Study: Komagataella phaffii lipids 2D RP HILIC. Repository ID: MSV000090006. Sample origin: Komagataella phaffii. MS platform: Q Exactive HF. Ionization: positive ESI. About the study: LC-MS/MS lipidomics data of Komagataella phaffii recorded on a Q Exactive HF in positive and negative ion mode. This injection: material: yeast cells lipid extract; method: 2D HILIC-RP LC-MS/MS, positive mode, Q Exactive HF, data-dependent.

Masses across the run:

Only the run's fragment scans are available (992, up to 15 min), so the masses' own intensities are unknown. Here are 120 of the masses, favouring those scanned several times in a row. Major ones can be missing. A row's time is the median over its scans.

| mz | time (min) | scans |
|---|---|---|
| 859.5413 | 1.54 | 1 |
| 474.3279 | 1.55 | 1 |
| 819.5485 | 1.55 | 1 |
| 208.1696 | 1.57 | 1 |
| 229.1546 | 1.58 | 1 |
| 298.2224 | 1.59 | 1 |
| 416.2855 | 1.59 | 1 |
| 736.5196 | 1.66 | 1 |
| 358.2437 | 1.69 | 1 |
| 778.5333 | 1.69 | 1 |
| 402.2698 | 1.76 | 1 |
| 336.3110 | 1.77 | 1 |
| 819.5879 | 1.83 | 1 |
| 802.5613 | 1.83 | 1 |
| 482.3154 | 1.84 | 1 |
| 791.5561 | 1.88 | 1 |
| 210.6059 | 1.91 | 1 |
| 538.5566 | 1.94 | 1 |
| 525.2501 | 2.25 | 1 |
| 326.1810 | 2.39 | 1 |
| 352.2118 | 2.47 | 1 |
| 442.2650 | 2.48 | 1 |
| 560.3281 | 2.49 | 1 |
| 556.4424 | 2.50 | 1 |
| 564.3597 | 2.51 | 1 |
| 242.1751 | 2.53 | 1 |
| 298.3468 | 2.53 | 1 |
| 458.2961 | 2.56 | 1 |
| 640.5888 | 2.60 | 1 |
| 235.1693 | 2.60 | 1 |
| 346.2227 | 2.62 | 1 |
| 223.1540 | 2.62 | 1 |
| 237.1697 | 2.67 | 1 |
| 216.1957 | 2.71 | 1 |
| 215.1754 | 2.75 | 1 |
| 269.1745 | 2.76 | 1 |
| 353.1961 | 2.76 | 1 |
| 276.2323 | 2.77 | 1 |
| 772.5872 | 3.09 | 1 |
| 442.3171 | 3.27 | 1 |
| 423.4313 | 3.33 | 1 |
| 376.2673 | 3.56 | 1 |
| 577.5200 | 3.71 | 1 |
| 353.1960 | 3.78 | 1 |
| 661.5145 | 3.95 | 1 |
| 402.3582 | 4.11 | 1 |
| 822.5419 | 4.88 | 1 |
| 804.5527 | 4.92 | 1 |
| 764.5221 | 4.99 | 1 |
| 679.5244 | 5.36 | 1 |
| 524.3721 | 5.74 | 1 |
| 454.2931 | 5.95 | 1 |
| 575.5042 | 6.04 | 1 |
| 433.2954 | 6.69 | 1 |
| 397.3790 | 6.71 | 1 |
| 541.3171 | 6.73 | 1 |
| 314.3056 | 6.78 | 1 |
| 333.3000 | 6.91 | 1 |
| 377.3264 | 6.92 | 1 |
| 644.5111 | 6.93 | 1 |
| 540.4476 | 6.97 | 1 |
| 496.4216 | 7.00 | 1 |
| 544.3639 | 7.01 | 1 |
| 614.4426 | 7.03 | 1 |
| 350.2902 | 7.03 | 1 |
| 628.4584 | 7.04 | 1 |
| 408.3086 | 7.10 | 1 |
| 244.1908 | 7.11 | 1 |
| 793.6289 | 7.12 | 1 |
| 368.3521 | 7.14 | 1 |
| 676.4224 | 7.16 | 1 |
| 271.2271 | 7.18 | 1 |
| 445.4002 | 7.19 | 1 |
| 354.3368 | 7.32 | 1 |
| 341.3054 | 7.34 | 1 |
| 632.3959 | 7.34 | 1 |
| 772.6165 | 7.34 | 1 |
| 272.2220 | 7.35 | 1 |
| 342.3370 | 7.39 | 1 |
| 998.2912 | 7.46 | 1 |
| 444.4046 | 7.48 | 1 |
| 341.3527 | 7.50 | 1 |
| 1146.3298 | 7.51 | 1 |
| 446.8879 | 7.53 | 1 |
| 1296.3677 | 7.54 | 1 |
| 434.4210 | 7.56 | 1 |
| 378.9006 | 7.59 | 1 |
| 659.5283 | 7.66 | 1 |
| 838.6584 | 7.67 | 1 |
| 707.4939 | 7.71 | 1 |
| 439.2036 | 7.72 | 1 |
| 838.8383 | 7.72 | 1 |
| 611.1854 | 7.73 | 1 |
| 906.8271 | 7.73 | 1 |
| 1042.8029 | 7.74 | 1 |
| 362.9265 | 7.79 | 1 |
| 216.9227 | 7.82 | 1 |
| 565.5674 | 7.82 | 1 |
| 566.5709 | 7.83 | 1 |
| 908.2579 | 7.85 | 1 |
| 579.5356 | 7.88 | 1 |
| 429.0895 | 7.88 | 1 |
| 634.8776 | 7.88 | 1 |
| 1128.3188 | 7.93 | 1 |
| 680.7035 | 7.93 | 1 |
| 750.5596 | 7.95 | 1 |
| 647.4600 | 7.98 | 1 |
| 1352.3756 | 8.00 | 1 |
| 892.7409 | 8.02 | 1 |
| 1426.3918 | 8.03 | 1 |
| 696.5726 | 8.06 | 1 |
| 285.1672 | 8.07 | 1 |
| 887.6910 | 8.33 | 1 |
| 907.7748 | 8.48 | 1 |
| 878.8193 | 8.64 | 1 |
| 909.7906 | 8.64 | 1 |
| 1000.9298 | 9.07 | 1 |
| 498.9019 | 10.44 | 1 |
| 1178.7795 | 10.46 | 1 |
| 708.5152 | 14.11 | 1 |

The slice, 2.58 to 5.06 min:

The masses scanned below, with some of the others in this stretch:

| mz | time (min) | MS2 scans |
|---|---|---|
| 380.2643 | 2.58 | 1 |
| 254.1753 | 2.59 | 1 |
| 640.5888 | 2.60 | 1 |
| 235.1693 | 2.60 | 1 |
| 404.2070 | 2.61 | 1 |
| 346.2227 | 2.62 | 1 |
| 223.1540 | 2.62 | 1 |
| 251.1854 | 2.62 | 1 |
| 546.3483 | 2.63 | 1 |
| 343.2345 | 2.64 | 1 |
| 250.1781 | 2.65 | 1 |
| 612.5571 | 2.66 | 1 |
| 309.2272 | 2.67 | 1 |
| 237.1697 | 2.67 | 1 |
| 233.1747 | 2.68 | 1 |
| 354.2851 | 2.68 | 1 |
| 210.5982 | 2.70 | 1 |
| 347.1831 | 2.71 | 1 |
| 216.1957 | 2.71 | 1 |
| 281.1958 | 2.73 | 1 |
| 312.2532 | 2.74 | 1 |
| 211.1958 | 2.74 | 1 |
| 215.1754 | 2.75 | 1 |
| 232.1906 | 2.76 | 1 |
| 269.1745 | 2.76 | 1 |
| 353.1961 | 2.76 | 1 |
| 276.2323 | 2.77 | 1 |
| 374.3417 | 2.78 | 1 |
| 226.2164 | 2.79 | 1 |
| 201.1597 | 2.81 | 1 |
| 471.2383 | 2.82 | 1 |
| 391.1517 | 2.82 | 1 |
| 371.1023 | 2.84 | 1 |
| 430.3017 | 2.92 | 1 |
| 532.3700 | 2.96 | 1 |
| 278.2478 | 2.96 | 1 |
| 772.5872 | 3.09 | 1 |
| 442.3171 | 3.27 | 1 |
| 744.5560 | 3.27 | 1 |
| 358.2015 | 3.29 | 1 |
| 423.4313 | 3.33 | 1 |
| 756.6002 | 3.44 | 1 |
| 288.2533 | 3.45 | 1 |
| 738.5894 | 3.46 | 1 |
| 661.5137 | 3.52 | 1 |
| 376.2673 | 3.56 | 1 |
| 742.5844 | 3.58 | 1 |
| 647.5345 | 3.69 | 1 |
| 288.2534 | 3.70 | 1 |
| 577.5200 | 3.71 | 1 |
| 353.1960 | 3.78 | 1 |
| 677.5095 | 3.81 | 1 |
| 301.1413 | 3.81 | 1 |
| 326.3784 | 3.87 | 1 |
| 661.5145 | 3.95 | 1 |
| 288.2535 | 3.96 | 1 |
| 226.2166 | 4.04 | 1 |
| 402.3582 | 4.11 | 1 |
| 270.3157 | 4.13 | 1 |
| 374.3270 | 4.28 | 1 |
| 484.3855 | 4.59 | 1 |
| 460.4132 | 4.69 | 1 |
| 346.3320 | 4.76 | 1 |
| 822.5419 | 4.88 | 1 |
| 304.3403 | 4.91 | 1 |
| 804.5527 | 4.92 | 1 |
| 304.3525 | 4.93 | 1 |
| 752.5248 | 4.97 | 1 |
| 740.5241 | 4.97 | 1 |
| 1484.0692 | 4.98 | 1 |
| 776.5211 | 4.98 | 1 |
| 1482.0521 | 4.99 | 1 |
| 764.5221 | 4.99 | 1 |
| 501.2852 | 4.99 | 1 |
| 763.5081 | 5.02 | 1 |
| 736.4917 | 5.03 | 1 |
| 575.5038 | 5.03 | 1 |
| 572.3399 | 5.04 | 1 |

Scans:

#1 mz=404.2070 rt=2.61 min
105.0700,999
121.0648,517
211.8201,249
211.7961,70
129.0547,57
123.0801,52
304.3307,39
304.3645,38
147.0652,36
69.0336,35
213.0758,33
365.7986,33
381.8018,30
Likely formula C22H26O6 ([M+NH4]+, ion C22H30NO6+).
Structure candidates for C22H26O6 [M+NH4]+, most likely first: Cc1ccc(C2OC3COC(c4ccc(C)cc4)OC3C(C(O)CO)O2)cc1, p=47%; Cc1ccc(C2OCC(C(O)C(O)C3COC(c4ccc(C)cc4)O3)O2)cc1, p=9%; Cc1ccccc1C1OC2COC(c3ccccc3C)OC2C(C(O)CO)O1, p=4%; Cc1ccc(C2OCC(C3OC(c4ccc(C)cc4)OC3C(O)CO)O2)cc1, p=3%; other, p=37%
Peaks: 129.0547 C6H9O3+; 123.0801 C8H11O+; 121.0648 C8H9O+; 105.0700 C8H9+

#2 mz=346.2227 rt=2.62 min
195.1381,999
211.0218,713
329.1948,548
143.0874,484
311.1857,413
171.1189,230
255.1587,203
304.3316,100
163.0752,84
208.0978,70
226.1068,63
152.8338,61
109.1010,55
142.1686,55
Best ion formula, uncertain: C17H32NO6+.
Structure candidates for C17H28O6 [M+NH4]+, most likely first: CCOC(=O)C1(CC(C)(C)C(=O)OC)CCC2(CC1)OCCO2, p=11%; other, p=89%
Peaks: 329.1948 C17H29O6+; 311.1857 C17H27O5+; 255.1587 C14H23O4+; 195.1381 C12H19O2+; 163.0752 C10H11O2+; 109.1010 C8H13+

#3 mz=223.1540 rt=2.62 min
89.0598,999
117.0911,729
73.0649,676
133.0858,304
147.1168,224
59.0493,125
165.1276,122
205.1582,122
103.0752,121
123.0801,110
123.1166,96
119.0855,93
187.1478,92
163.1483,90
Likely formula C10H22O5 ([M+H]+, ion C10H23O5+). Class: Organooxygen compounds.
Structure candidates for C10H22O5 [M+H]+, most likely first: 3,6,9,12-Tetraoxatetradecan-1-ol, CCOCCOCCOCCOCCO, p=32%; other, p=68%
Peaks: 133.0858 C6H13O3+; 123.1166 C9H15+; 123.0801 C8H11O+; 119.0855 C9H11+; 117.0911 C6H13O2+; 103.0752 C5H11O2+; 89.0598 C4H9O2+; 73.0649 C4H9O+; 59.0493 C3H7O+

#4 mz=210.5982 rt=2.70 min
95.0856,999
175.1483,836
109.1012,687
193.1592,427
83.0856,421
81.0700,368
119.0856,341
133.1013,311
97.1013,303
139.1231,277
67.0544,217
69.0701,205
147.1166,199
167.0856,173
No confident formula. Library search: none.

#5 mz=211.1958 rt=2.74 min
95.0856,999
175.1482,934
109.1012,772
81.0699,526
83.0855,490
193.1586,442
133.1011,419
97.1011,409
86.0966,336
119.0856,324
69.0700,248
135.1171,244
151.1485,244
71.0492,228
No confident formula. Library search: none.

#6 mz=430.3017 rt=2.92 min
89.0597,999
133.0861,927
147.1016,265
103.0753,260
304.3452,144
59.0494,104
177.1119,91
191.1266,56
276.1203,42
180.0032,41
Likely formula C19H40O9 ([M+NH4]+, ion C19H44NO9+). Class: Organooxygen compounds.
Peaks: 177.1119 C8H17O4+; 147.1016 C7H15O3+; 133.0861 C6H13O3+; 103.0753 C5H11O2+; 89.0597 C4H9O2+; 59.0494 C3H7O+

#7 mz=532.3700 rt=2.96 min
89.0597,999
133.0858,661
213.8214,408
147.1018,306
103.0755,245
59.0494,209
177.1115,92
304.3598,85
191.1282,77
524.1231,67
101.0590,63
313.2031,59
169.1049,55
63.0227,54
Likely formula C24H50O11 ([M+NH4]+, ion C24H54NO11+). Class: Organooxygen compounds.
Structure candidates for C24H50O11 [M+NH4]+, most likely first: COCCOCCOCCOCCOCCOCCOCCOCCOCCOCCOC(C)C, p=17%; other, p=83%
Peaks: 191.1282 C9H19O4+; 177.1115 C8H17O4+; 147.1018 C7H15O3+; 133.0858 C6H13O3+; 103.0755 C5H11O2+; 101.0590 C5H9O2+; 89.0597 C4H9O2+; 63.0227 C5H3+; 59.0494 C3H7O+

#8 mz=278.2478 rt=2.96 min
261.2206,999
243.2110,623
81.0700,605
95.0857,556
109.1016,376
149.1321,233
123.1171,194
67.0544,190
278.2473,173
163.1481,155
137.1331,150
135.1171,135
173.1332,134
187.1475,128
Composition C18H32NO+; not identified further.
Peaks: 278.2473 C18H32NO+ (precursor); 261.2206 C18H29O+; 243.2110 C18H27+; 163.1481 C12H19+; 149.1321 C11H17+; 137.1331 C10H17+; 135.1171 C10H15+; 123.1171 C9H15+; 109.1016 C8H13+; 95.0857 C7H11+; 81.0700 C6H9+; 67.0544 C5H7+

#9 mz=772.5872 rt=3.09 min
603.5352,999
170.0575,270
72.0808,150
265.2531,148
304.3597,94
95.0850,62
Likely formula C43H82NO8P ([M+H]+, ion C43H83NO8P+).
Structure candidates for C43H82NO8P [M+H]+, most likely first: CCCCCCCCC=CCCCCCCCC(=O)OCC(COP(=O)(O)OCCN(C)C)OC(=O)CCCCCCCC=CCCCCCCCC, p=12%; other, p=88%
Peaks: 603.5352 C39H71O4+; 265.2531 C18H33O+; 170.0575 C4H13NO4P+; 95.0850 C7H11+; 72.0808 C4H10N+

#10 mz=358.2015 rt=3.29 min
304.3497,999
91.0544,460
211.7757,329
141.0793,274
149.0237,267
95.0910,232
Best ion formula, uncertain: C21H28NO4+.

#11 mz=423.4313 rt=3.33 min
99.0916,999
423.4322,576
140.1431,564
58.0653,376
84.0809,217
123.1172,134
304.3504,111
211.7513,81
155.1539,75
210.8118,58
Likely formula C27H54N2O ([M+H]+, ion C27H55N2O+).
Structure candidates for C27H54N2O [M+H]+, most likely first: N-(2,2,6,6-tetramethylpiperidin-4-yl)octadecanamide, CCCCCCCCCCCCCCCCCC(=O)NC1CC(C)(C)NC(C)(C)C1, p=39%; other, p=61%
Peaks: 423.4322 C27H55N2O+ (precursor); 155.1539 C9H19N2+; 140.1431 C9H18N+; 123.1172 C9H15+; 99.0916 C5H11N2+; 84.0809 C5H10N+; 58.0653 C3H8N+

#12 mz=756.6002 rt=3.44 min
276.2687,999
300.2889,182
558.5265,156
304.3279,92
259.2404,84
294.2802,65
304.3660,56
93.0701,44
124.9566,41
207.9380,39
[M+H]+ of HexCer 37:2;O3, C43H81NO9.
Peaks: 558.5265 C37H68NO2+; 300.2889 C18H38NO2+; 294.2802 C19H36NO+; 276.2687 C19H34N+; 93.0701 C7H9+

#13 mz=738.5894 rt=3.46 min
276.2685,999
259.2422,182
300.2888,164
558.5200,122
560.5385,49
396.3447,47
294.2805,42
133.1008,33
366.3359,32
Elutes with scan 12, and the two masses fit one molecule, C43H81NO9, as [M+H]+ there and [M+H-H2O]+ here. The ion is then C43H80NO8+.
Peaks: 560.5385 C37H70NO2+; 300.2888 C18H38NO2+; 294.2805 C19H36NO+; 276.2685 C19H34N+; 259.2422 C19H31+

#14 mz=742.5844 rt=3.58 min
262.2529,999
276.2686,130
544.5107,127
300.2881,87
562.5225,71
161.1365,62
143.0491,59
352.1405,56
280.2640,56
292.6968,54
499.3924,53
Likely formula C42H79NO9 ([M+H]+, ion C42H80NO9+). Class: Sphingolipids.
Peaks: 562.5225 C36H68NO3+; 544.5107 C36H66NO2+; 280.2640 C18H34NO+; 276.2686 C19H34N+; 262.2529 C18H32N+; 143.0491 C10H7O+

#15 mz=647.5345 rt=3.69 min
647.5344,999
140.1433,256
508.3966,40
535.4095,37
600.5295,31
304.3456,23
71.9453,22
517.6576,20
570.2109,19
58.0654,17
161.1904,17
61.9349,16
Low-mass fragments fit 140.1433 C9H18N+, 58.0654 C3H8N+. No confident formula. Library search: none.

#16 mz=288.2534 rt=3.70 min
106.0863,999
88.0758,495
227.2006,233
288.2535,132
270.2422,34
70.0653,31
Level 2: Lauryl diethanolamide | C16H33NO3 | [M+H]+ | OCCN(CCO)C(=O)CCCCCCCCCCC Chain, branch and double-bond positions are not determined. Class: Lipids and lipid-like molecules / Fatty Acyls.
Peaks: 288.2535 C16H34NO3+ (precursor); 270.2422 C16H32NO2+; 227.2006 C14H27O2+; 106.0863 C4H12NO2+; 88.0758 C4H10NO+; 70.0653 C4H8N+

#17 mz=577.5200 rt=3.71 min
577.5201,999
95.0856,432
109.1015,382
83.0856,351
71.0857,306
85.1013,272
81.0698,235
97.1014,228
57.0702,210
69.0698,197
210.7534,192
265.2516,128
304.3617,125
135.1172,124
Composition C37H69O4+; not identified further. Class: Glycerolipids.
Peaks: 577.5201 C37H69O4+ (precursor); 265.2516 C18H33O+; 135.1172 C10H15+; 109.1015 C8H13+; 97.1014 C7H13+; 95.0856 C7H11+; 85.1013 C6H13+; 83.0856 C6H11+; 81.0698 C6H9+; 71.0857 C5H11+; 69.0698 C5H9+; 57.0702 C4H9+

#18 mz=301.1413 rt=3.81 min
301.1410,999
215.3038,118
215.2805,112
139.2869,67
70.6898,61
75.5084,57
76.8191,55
Composition C16H22NaO4+; not identified further. Another ion of the same compound would help confirm this.

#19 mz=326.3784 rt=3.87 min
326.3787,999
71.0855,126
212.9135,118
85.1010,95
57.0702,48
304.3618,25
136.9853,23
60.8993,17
Composition C22H48N+; not identified further.
Peaks: 326.3787 C22H48N+ (precursor); 85.1010 C6H13+; 71.0855 C5H11+; 57.0702 C4H9+

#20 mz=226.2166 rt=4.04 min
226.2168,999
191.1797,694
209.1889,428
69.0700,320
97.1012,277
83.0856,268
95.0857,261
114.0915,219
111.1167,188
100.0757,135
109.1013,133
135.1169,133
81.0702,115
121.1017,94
Composition C14H28NO+; not identified further. Class: Fatty Acyls.
Peaks: 226.2168 C14H28NO+ (precursor); 191.1797 C14H23+; 121.1017 C9H13+; 114.0915 C6H12NO+; 111.1167 C8H15+; 109.1013 C8H13+; 100.0757 C5H10NO+; 97.1012 C7H13+; 95.0857 C7H11+; 83.0856 C6H11+; 81.0702 C6H9+; 69.0700 C5H9+

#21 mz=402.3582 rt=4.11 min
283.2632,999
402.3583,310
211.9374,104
Composition C23H48NO4+; not identified further.
Peaks: 402.3583 C23H48NO4+ (precursor); 283.2632 C18H35O2+

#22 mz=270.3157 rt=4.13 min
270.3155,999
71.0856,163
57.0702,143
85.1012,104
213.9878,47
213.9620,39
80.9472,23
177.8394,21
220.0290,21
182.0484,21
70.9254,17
Composition C18H40N+; not identified further. Class: Organonitrogen compounds. A better scan would help confirm this.
Peaks: 270.3155 C18H40N+ (precursor); 85.1012 C6H13+; 71.0856 C5H11+; 57.0702 C4H9+

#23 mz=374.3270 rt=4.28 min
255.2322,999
Composition C21H44NO4+; not identified further.
Peaks: 255.2322 C16H31O2+

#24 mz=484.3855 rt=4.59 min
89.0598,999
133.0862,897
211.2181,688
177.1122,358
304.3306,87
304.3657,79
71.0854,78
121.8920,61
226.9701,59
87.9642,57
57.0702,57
Best ion formula, uncertain: C24H54NO8+.
Structure candidates for C24H50O8 [M+NH4]+, most likely first: CCCCCCCCCCOCCOCCOCCOCCOCCOCCOCCO, p=39%; other, p=61%
Peaks: 177.1122 C8H17O4+; 133.0862 C6H13O3+; 89.0598 C4H9O2+; 71.0854 C5H11+; 57.0702 C4H9+

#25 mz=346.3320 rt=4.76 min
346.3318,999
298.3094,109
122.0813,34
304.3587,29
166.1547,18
Likely formula C20H43NO3 ([M+H]+, ion C20H44NO3+).
Structure candidates for C20H40O3 [M+NH4]+, most likely first: Glycol stearate, CCCCCCCCCCCCCCCCCC(=O)OCCO, p=19%; other, p=81%
Peaks: 346.3318 C20H44NO3+ (precursor); 298.3094 C19H40NO+; 122.0813 C4H12NO3+

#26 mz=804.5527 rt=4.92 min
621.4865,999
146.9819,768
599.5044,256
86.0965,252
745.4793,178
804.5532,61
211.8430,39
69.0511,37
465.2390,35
Likely formula C44H80NO8P ([M+Na]+, ion C44H80NNaO8P+). Class: Glycerophospholipids.
Peaks: 804.5532 C44H80NNaO8P+ (precursor); 745.4793 C41H71NaO8P+; 146.9819 C2H5NaO4P+; 86.0965 C5H12N+

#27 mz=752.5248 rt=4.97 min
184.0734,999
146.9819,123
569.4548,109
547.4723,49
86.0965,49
Best ion formula, uncertain: C42H75NO8P+.
Peaks: 547.4723 C35H63O4+; 184.0734 C5H15NO4P+; 86.0965 C5H12N+

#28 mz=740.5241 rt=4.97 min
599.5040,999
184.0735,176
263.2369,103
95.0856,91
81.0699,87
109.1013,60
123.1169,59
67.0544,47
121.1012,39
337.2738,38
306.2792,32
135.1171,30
Composition C41H75NO8P+; not identified further.
Peaks: 599.5040 C39H67O4+; 263.2369 C18H31O+; 184.0735 C5H15NO4P+; 123.1169 C9H15+; 109.1013 C8H13+; 95.0856 C7H11+; 81.0699 C6H9+; 67.0544 C5H7+

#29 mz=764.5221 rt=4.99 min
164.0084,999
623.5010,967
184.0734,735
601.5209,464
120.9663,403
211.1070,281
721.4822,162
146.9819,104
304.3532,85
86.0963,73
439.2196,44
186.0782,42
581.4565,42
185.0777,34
Composition C41H76NNaO8P+; not identified further. Class: Glycerophospholipids.
Peaks: 721.4822 C39H71NaO8P+; 623.5010 C39H68NaO4+; 601.5209 C39H69O4+; 164.0084 C2H8NNaO4P+; 146.9819 C2H5NaO4P+; 86.0963 C5H12N+

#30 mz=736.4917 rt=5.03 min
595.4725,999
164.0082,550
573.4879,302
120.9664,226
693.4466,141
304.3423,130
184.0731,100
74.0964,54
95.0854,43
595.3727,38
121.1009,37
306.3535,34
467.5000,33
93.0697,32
Composition C39H72NNaO8P+; not identified further. Class: Glycerophospholipids.
Peaks: 693.4466 C37H67NaO8P+; 164.0082 C2H8NNaO4P+; 95.0854 C7H11+; 74.0964 C4H12N+

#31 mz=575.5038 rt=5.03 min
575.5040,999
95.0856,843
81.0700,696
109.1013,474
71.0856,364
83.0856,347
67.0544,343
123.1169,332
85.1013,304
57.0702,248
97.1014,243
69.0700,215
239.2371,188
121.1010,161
Composition C37H67O4+; not identified further. Class: Glycerolipids.
Peaks: 575.5040 C37H67O4+ (precursor); 239.2371 C16H31O+; 123.1169 C9H15+; 121.1010 C9H13+; 109.1013 C8H13+; 97.1014 C7H13+; 95.0856 C7H11+; 85.1013 C6H13+; 83.0856 C6H11+; 81.0700 C6H9+; 71.0856 C5H11+; 69.0700 C5H9+; 67.0544 C5H7+; 57.0702 C4H9+

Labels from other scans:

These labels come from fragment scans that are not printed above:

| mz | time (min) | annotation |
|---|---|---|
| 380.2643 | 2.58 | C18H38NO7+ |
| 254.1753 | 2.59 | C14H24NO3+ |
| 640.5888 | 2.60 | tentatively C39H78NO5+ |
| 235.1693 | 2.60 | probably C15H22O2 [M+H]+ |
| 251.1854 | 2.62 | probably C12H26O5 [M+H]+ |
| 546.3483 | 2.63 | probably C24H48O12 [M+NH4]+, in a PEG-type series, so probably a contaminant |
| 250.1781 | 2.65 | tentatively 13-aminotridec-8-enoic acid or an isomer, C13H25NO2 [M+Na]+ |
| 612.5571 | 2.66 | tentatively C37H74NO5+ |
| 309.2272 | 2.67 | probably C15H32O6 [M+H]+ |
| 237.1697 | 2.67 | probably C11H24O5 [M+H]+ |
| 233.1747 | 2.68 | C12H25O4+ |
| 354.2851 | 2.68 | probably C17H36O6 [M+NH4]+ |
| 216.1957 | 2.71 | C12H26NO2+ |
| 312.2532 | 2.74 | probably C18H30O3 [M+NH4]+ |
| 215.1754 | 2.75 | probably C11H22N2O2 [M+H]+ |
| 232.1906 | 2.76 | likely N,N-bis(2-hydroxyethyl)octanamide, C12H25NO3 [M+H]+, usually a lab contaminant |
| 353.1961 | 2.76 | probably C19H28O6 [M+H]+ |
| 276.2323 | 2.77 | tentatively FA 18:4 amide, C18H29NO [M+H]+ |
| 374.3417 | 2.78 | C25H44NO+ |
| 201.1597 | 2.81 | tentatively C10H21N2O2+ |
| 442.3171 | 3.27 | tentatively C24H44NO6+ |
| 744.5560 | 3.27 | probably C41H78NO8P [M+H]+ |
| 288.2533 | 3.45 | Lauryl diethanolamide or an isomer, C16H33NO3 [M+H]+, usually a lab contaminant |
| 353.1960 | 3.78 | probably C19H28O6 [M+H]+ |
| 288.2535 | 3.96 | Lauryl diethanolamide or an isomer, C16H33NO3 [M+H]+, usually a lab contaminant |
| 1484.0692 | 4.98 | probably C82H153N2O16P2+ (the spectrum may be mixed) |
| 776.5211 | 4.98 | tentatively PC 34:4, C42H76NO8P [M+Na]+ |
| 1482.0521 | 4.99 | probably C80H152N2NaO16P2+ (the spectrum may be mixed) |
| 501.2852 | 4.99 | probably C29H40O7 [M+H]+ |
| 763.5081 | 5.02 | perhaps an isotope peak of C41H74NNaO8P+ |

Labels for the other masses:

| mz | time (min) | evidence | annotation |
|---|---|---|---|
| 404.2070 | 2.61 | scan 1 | probably C22H26O6 [M+NH4]+ |
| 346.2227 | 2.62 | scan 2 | tentatively C17H32NO6+ |
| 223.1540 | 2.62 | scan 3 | probably C10H22O5 [M+H]+ |
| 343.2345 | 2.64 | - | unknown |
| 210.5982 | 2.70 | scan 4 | unknown |
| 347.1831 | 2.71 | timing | probably [M+K]+ of the molecule that gives 309.2272 (C15H32O6) |
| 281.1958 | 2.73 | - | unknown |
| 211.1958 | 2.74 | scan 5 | unknown |
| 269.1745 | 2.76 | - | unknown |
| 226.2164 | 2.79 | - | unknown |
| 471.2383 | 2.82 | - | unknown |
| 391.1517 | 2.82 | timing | probably [M+K]+ of the molecule that gives 353.1961 (C19H28O6) |
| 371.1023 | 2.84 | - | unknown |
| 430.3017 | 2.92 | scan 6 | probably C19H40O9 [M+NH4]+ |
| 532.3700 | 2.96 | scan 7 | probably C24H50O11 [M+NH4]+ |
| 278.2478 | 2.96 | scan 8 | C18H32NO+ |
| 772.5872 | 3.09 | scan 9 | probably C43H82NO8P [M+H]+ |
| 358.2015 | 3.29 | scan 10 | tentatively C21H28NO4+ |
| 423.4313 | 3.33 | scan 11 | probably C27H54N2O [M+H]+ |
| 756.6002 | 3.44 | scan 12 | HexCer 37:2;O3, C43H81NO9 [M+H]+ |
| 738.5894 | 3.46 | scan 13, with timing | probably [M+H-H2O]+ of the molecule that gives 756.6002 (HexCer 37:2;O3) |
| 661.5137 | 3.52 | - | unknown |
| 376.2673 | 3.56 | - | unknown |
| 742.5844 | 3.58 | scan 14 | probably C42H79NO9 [M+H]+ |
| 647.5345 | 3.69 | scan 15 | unknown |
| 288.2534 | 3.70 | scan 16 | putatively Lauryl diethanolamide or an isomer, C16H33NO3 [M+H]+, usually a lab contaminant |
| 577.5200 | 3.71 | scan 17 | C37H69O4+ |
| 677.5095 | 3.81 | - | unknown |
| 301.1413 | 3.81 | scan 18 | probably C16H22NaO4+ |
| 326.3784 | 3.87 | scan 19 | C22H48N+ |
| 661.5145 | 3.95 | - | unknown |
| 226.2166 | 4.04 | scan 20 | C14H28NO+ |
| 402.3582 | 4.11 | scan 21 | C23H48NO4+ |
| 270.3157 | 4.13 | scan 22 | probably C18H40N+ |
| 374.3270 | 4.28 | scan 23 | C21H44NO4+ |
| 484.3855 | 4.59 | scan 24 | tentatively C24H54NO8+ |
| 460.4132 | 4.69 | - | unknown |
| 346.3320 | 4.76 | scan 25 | probably C20H43NO3 [M+H]+ |
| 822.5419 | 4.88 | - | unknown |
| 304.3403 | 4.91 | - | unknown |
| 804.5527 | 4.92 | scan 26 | probably C44H80NO8P [M+Na]+ |
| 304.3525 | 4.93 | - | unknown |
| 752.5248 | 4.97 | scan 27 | tentatively C42H75NO8P+ |
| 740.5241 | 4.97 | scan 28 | C41H75NO8P+ |
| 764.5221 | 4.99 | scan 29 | C41H76NNaO8P+ |
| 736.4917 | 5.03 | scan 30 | C39H72NNaO8P+ |
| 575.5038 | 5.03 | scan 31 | C37H67O4+ |
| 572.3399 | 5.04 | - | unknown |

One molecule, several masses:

- At 2.67 min, 2 masses probably come from one molecule, C15H32O6: 309.2272 [M+H]+ and 347.1831 [M+K]+.
- At 2.76 min, 2 masses probably come from one molecule, C19H28O6: 353.1961 [M+H]+ and 391.1517 [M+K]+.
- At 3.44 min, 2 masses probably come from one molecule, HexCer 37:2;O3 (C43H81NO9): 756.6002 [M+H]+ and 738.5894 [M+H-H2O]+.